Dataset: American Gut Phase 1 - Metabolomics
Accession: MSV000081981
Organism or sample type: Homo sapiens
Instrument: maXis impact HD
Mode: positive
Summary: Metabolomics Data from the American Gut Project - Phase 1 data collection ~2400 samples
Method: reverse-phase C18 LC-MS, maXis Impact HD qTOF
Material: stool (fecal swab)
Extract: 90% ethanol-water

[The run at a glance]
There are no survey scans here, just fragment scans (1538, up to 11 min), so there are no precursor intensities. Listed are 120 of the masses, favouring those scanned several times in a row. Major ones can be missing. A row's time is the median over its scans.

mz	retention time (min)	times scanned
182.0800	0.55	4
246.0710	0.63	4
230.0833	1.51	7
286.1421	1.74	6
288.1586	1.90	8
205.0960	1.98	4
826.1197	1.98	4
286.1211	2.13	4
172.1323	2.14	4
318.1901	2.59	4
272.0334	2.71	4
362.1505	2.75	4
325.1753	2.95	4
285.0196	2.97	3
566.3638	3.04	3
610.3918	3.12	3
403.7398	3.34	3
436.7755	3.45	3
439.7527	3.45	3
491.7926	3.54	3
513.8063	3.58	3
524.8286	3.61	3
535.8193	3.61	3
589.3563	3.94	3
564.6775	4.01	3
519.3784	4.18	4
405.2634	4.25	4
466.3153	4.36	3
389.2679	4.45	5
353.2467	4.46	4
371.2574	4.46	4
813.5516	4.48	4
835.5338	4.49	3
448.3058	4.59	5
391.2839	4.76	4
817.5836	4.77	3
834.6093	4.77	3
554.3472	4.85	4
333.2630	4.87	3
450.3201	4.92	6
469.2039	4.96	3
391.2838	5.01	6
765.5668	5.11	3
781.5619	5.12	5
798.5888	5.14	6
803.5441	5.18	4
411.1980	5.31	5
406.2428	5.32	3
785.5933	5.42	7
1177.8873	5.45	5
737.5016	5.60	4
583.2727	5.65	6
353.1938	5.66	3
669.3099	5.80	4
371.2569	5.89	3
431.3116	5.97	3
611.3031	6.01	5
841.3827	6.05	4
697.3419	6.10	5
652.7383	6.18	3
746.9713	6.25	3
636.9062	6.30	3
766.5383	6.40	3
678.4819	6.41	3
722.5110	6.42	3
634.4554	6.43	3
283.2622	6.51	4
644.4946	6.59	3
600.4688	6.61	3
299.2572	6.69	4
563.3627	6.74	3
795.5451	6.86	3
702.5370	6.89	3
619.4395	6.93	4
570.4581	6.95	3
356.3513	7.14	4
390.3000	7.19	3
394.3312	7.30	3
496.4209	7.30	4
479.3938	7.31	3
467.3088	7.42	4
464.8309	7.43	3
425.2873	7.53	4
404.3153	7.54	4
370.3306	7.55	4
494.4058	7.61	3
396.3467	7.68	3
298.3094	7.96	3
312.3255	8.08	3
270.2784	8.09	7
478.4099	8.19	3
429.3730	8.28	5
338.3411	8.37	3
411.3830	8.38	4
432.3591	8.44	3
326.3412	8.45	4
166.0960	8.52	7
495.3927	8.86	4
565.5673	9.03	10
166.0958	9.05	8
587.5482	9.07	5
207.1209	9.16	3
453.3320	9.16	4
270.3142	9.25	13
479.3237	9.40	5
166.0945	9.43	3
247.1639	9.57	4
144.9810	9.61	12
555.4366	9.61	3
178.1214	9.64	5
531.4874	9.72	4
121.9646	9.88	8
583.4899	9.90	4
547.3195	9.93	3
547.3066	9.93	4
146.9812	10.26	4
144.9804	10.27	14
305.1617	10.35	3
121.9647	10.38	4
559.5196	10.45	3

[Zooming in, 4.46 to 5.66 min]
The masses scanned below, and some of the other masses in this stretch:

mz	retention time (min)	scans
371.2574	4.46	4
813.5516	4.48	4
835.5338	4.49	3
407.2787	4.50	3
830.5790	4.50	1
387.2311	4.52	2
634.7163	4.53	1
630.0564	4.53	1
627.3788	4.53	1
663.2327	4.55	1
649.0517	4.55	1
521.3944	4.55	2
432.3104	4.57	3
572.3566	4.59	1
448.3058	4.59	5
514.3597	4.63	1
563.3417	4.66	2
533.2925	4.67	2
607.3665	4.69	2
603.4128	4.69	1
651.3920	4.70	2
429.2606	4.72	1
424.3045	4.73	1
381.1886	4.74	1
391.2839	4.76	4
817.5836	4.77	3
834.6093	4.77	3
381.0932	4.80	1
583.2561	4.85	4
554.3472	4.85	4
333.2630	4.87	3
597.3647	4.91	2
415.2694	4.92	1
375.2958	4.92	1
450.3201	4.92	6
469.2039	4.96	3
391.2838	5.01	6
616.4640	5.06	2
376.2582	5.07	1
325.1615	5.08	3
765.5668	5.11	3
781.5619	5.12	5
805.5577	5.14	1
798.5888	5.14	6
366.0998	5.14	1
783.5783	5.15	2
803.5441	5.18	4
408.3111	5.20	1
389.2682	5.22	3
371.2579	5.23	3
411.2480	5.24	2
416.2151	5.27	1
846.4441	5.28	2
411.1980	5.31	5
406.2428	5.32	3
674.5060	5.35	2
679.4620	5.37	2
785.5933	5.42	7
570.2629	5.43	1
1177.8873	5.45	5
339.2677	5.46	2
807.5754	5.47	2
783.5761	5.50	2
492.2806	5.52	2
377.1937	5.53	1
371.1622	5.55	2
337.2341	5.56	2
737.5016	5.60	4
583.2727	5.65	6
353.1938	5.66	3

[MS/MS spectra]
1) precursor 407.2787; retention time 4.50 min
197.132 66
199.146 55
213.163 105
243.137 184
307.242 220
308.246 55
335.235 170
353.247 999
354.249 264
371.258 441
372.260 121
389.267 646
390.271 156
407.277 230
C24H38O5, [M+H]+: 3-alpha-7-beta-12-keto or an isomer (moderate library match). CC(CCC(=O)O)C1CCC2C3C(O)CC4CC(O)CCC4(C)C3CC(=O)C12C Ambiguous: 7-Ketodeoxycholic acid (CC(CCC(=O)O)C1CCC2C3C(=O)CC4CC(O)CCC4(C)C3CC(O)C12C) fits too. Belongs to Lipids and lipid-like molecules > Steroids and steroid derivatives.
Peak assignments:
  407.277 C24H39O5+ (precursor)
  389.267 C24H37O4+ (H2O lost)
  371.258 C24H35O3+ (2 H2O lost)
  353.247 C24H33O2+ (3 H2O lost)
  307.242 C23H31+
  213.163 C16H21+ (C8H18O5 lost)
  199.146 C15H19+
  197.132 C15H17+

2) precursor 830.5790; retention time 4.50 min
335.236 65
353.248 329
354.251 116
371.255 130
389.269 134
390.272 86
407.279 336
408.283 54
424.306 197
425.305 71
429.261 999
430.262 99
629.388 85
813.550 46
Elutes with scan 1, and the two masses fit one molecule, C24H38O5, as [M+H]+ there and [2M+NH4]+ here. That would make the ion C48H80NO10+.
Peak assignments:
  813.550 C48H77O10+ (NH3 lost)
  429.261 C26H37O5+
  424.306 C24H42NO5+
  389.269 C24H37O4+
  371.255 C24H35O3+
  335.236 C24H31O+

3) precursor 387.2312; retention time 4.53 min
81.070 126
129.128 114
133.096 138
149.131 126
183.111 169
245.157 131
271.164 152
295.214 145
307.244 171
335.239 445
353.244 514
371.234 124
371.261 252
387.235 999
Losses from the precursor: H2S to 353.244. Low-mass fragments fit 129.128 C8H17O+, 81.070 C6H9+.

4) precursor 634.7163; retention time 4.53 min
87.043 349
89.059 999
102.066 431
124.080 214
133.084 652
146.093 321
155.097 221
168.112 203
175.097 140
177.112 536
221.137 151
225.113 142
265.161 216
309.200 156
Low-mass fragments fit 89.059 C4H9O2+, 87.043 C4H7O2+.

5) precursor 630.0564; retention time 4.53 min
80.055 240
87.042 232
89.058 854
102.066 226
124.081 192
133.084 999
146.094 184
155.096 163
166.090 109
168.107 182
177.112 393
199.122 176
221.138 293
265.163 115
Low-mass fragments fit 89.058 C4H9O2+, 87.042 C4H7O2+.

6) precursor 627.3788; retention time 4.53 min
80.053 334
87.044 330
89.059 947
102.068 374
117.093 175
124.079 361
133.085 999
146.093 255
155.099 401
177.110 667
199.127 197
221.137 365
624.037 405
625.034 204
Low-mass fragments fit 89.059 C4H9O2+, 87.044 C4H7O2+.

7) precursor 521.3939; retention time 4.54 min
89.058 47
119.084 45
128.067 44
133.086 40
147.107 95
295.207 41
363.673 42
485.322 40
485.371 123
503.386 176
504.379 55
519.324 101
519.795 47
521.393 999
Ion formula C30H53N2O5+; adduct and structure open. A better scan would help confirm this.

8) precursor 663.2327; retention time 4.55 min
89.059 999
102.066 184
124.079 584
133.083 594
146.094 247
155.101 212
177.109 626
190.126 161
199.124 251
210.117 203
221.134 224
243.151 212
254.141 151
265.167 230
Best ion formula, uncertain: C34H40NaO12+. This ion alone may not settle the call. Much of the strong signal is not assigned to this ion.

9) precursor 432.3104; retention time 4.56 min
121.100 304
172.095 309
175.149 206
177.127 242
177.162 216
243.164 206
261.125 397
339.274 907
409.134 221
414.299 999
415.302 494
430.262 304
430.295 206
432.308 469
Best ion formula, uncertain: C26H42NO4+. (p = 0.80).
Peak assignments:
  432.308 C26H42NO4+ (precursor)
  414.299 C26H40NO3+ (H2O lost)
  177.162 C13H21+
  177.127 C12H17O+
  175.149 C13H19+
  172.095 C8H14NO3+
  121.100 C9H13+

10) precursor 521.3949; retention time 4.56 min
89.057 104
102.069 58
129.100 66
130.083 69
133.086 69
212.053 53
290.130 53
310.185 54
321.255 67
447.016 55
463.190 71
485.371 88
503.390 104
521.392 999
Ion formula C30H53N2O5+; adduct and structure open. A better scan would help confirm this.

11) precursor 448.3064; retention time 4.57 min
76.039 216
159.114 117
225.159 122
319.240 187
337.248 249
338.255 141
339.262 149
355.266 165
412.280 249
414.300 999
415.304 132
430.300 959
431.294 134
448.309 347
Ion formula C26H42NO5+; adduct and structure open.

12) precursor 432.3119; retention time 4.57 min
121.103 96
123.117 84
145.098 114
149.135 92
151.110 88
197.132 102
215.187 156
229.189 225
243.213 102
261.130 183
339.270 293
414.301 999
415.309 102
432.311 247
Best ion formula, uncertain: C26H42NO4+. (p = 0.80).
Peak assignments:
  432.311 C26H42NO4+ (precursor)
  414.301 C26H40NO3+ (H2O lost)
  197.132 C15H17+
  151.110 C10H15O+
  123.117 C9H15+

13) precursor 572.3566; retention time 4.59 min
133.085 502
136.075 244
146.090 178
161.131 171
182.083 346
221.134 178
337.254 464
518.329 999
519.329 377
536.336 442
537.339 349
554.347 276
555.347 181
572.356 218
Best ion formula, uncertain: C33H50NO7+. (p = 0.80). Likely class: Steroids and steroid derivatives.
Peak assignments:
  572.356 C33H50NO7+ (precursor)
  554.347 C33H48NO6+ (H2O lost)
  536.336 C33H46NO5+ (2 H2O lost)
  519.329 C30H47O7+ (C3H3N lost)
  161.131 C12H17+
  136.075 C8H10NO+
Ranked candidates for C33H49NO7 [M+H]+:
  0.22 Tyr-CA, CC(CCC(=O)NC(Cc1ccc(O)cc1)C(=O)O)C1CCC2C3C(O)CC4CC(O)CCC4(C)C3CC(O)C12C
  0.78 something else

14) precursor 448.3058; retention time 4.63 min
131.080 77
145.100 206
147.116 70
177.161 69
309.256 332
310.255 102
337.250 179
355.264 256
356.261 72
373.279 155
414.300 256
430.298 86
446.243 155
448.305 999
Best ion formula, uncertain: C26H42NO5+. (p = 0.86). Likely class: Steroids and steroid derivatives.
Peak assignments:
  448.305 C26H42NO5+ (precursor)
  355.264 C24H35O2+ (C2H7NO3 lost)
  337.250 C24H33O+
  309.256 C23H33+ (C3H9NO5 lost)
  177.161 C13H21+
  147.116 C11H15+
  145.100 C11H13+

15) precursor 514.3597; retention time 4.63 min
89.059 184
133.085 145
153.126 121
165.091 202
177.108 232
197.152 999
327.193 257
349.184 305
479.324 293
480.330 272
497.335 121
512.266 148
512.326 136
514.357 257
Losses from the precursor: NH3 to 497.335, H2O + NH3 to 479.324. Low-mass fragments fit 89.059 C4H9O2+.

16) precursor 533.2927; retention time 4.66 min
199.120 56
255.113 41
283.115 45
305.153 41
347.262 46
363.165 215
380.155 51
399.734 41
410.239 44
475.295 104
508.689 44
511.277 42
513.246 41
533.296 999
Best ion formula, uncertain: C30H45O6S+. This ion alone may not settle the call.

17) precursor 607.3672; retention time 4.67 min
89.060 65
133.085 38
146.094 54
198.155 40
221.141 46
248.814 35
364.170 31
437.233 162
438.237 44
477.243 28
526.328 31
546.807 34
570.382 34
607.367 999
Low-mass fragments fit 89.060 C4H9O2+.

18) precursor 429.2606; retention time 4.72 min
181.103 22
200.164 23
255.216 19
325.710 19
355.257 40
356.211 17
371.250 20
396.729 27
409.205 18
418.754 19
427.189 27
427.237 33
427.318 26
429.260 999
Best ion formula, uncertain: C24H38NaO5+. A better scan would help confirm this.

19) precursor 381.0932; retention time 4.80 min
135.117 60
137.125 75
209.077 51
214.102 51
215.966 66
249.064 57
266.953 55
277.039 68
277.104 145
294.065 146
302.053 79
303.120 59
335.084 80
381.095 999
Losses from the precursor: CH2O2 to 335.084. Low-mass fragments fit 135.117 C10H15+.

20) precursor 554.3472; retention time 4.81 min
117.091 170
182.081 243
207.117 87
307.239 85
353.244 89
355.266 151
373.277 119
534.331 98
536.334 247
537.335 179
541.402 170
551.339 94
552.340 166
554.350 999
Ion formula C33H48NO6+; adduct and structure open. A better scan would help confirm this.

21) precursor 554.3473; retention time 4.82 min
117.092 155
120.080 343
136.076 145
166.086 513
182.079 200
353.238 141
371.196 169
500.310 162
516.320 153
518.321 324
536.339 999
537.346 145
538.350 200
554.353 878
Losses from the precursor: H2O to 536.339, 2 H2O to 518.321, 3 H2O to 500.310. Low-mass fragments fit 120.080 C8H10N+.

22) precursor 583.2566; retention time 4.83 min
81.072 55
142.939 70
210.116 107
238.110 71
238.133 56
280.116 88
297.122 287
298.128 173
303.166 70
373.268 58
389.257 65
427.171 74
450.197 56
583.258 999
Likely formula C33H34N4O6 ([M+H]+, ion C33H35N4O6+). A better scan would help confirm this. (p = 0.79).
Peak assignments:
  583.258 C33H35N4O6+ (precursor)
  298.128 C14H20NO6+
  297.122 C17H17N2O3+
  280.116 C14H18NO5+
  238.133 C15H16N3+

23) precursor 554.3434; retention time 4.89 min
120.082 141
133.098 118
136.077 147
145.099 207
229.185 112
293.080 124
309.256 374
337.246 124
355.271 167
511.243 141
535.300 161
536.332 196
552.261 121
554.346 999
Ion formula C33H48NO6+; adduct and structure open. A better scan would help confirm this.

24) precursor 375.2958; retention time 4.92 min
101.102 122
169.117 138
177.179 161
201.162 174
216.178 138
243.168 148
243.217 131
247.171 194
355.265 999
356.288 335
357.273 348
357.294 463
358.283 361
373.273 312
Unassigned.

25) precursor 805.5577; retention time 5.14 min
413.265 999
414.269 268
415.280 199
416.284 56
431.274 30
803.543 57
Best ion formula, uncertain: C48H76NaO8+. The selected precursor is its M+2 isotope peak. (p = 0.61)

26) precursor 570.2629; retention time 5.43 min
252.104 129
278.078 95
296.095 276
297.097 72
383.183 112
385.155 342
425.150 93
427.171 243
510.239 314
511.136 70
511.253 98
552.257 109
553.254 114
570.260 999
Losses from the precursor: C2H4O2 to 510.239.

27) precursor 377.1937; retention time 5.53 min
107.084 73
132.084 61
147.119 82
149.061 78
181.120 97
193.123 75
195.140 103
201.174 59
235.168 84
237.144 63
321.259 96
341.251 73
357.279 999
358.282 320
Best ion formula, uncertain: C21H29O6+. A better scan would help confirm this. Much of the strong signal is not assigned to this ion.

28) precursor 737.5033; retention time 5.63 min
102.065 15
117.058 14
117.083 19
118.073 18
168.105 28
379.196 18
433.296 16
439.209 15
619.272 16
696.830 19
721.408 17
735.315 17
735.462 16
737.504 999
Ion formula C36H74NaO13+; adduct and structure open. This ion alone may not settle the call.

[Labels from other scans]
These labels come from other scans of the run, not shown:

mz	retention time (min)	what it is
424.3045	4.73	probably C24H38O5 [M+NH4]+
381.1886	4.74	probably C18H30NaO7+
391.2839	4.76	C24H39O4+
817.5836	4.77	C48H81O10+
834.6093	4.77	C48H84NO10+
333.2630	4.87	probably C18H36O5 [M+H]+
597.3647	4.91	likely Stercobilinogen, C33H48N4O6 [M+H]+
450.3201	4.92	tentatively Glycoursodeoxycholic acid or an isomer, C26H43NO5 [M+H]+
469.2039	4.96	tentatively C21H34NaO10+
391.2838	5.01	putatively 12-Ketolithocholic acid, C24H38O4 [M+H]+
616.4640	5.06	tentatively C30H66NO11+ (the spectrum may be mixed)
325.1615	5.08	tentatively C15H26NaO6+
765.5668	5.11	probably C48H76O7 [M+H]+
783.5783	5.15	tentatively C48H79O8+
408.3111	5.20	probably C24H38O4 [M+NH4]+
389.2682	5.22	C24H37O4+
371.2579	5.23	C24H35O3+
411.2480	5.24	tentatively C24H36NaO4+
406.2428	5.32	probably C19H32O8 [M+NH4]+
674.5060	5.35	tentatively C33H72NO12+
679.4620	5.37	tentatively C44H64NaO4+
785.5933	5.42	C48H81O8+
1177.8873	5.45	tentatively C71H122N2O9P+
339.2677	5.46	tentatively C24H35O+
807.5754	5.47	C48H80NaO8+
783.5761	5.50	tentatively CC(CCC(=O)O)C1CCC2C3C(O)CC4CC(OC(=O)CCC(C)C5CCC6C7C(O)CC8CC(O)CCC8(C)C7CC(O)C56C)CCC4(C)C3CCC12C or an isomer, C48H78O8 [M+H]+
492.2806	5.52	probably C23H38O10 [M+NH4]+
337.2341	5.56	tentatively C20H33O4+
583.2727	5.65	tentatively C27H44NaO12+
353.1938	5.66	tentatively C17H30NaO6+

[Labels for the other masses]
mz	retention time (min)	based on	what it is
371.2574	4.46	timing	probably [M+H-2H2O]+ of the molecule that gives 407.2787 (tentatively 3-alpha-7-beta-12-keto or an isomer)
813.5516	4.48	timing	probably [2M+H]+ of the molecule that gives 407.2787 (tentatively 3-alpha-7-beta-12-keto or an isomer)
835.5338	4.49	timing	probably [2M+Na]+ of the molecule that gives 407.2787 (tentatively 3-alpha-7-beta-12-keto or an isomer)
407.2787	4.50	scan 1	tentatively 3-alpha-7-beta-12-keto or an isomer, C24H38O5 [M+H]+
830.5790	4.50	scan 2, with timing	probably [2M+NH4]+ of the molecule that gives 407.2787 (tentatively 3-alpha-7-beta-12-keto or an isomer)
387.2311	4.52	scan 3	unlabelled
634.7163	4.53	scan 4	unlabelled
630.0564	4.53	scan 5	unlabelled
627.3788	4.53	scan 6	unlabelled
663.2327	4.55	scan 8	tentatively C34H40NaO12+ (the spectrum may be mixed)
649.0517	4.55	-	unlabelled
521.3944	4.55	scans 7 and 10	probably C30H53N2O5+
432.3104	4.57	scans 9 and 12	tentatively C26H42NO4+
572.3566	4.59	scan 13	tentatively C33H50NO7+
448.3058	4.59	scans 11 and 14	probably C26H42NO5+
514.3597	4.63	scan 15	unlabelled
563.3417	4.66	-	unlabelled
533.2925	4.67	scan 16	tentatively C30H45O6S+
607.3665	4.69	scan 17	unlabelled
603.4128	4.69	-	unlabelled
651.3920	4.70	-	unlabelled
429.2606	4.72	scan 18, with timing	probably [M+Na]+ of the molecule that gives 424.3045 (C24H38O5)
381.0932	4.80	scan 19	unlabelled
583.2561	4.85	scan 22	probably C33H34N4O6 [M+H]+
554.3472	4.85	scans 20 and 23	probably C33H48NO6+
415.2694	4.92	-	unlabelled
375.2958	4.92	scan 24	unlabelled
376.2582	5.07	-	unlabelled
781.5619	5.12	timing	probably [2M+H]+ of the molecule that gives 408.3111 (C24H38O4)
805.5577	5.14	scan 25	perhaps an isotope peak of C48H76NaO8+
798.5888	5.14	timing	probably [2M+NH4]+ of the molecule that gives 408.3111 (C24H38O4)
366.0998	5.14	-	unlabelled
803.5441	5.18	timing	probably [2M+Na]+ of the molecule that gives 408.3111 (C24H38O4)
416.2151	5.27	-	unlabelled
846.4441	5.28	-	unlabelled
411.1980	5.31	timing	probably [M+Na]+ of the molecule that gives 406.2428 (C19H32O8)
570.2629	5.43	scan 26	unlabelled
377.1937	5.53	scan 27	tentatively C21H29O6+ (the spectrum may be mixed)
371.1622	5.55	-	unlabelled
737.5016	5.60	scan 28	probably C36H74NaO13+

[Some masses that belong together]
- At 4.50 min, 5 masses probably come from one molecule, tentatively 3-alpha-7-beta-12-keto or an isomer (C24H38O5): 407.2787 [M+H]+, 371.2574 [M+H-2H2O]+, 813.5516 [2M+H]+, 835.5338 [2M+Na]+ and 830.5790 [2M+NH4]+.
- At 4.73 min, 2 masses probably come from one molecule, C24H38O5: 424.3045 [M+NH4]+ and 429.2606 [M+Na]+.
- At 5.20 min, 4 masses probably come from one molecule, C24H38O4: 408.3111 [M+NH4]+, 781.5619 [2M+H]+, 803.5441 [2M+Na]+ and 798.5888 [2M+NH4]+.
- At 5.32 min, 2 masses probably come from one molecule, C19H32O8: 406.2428 [M+NH4]+ and 411.1980 [M+Na]+.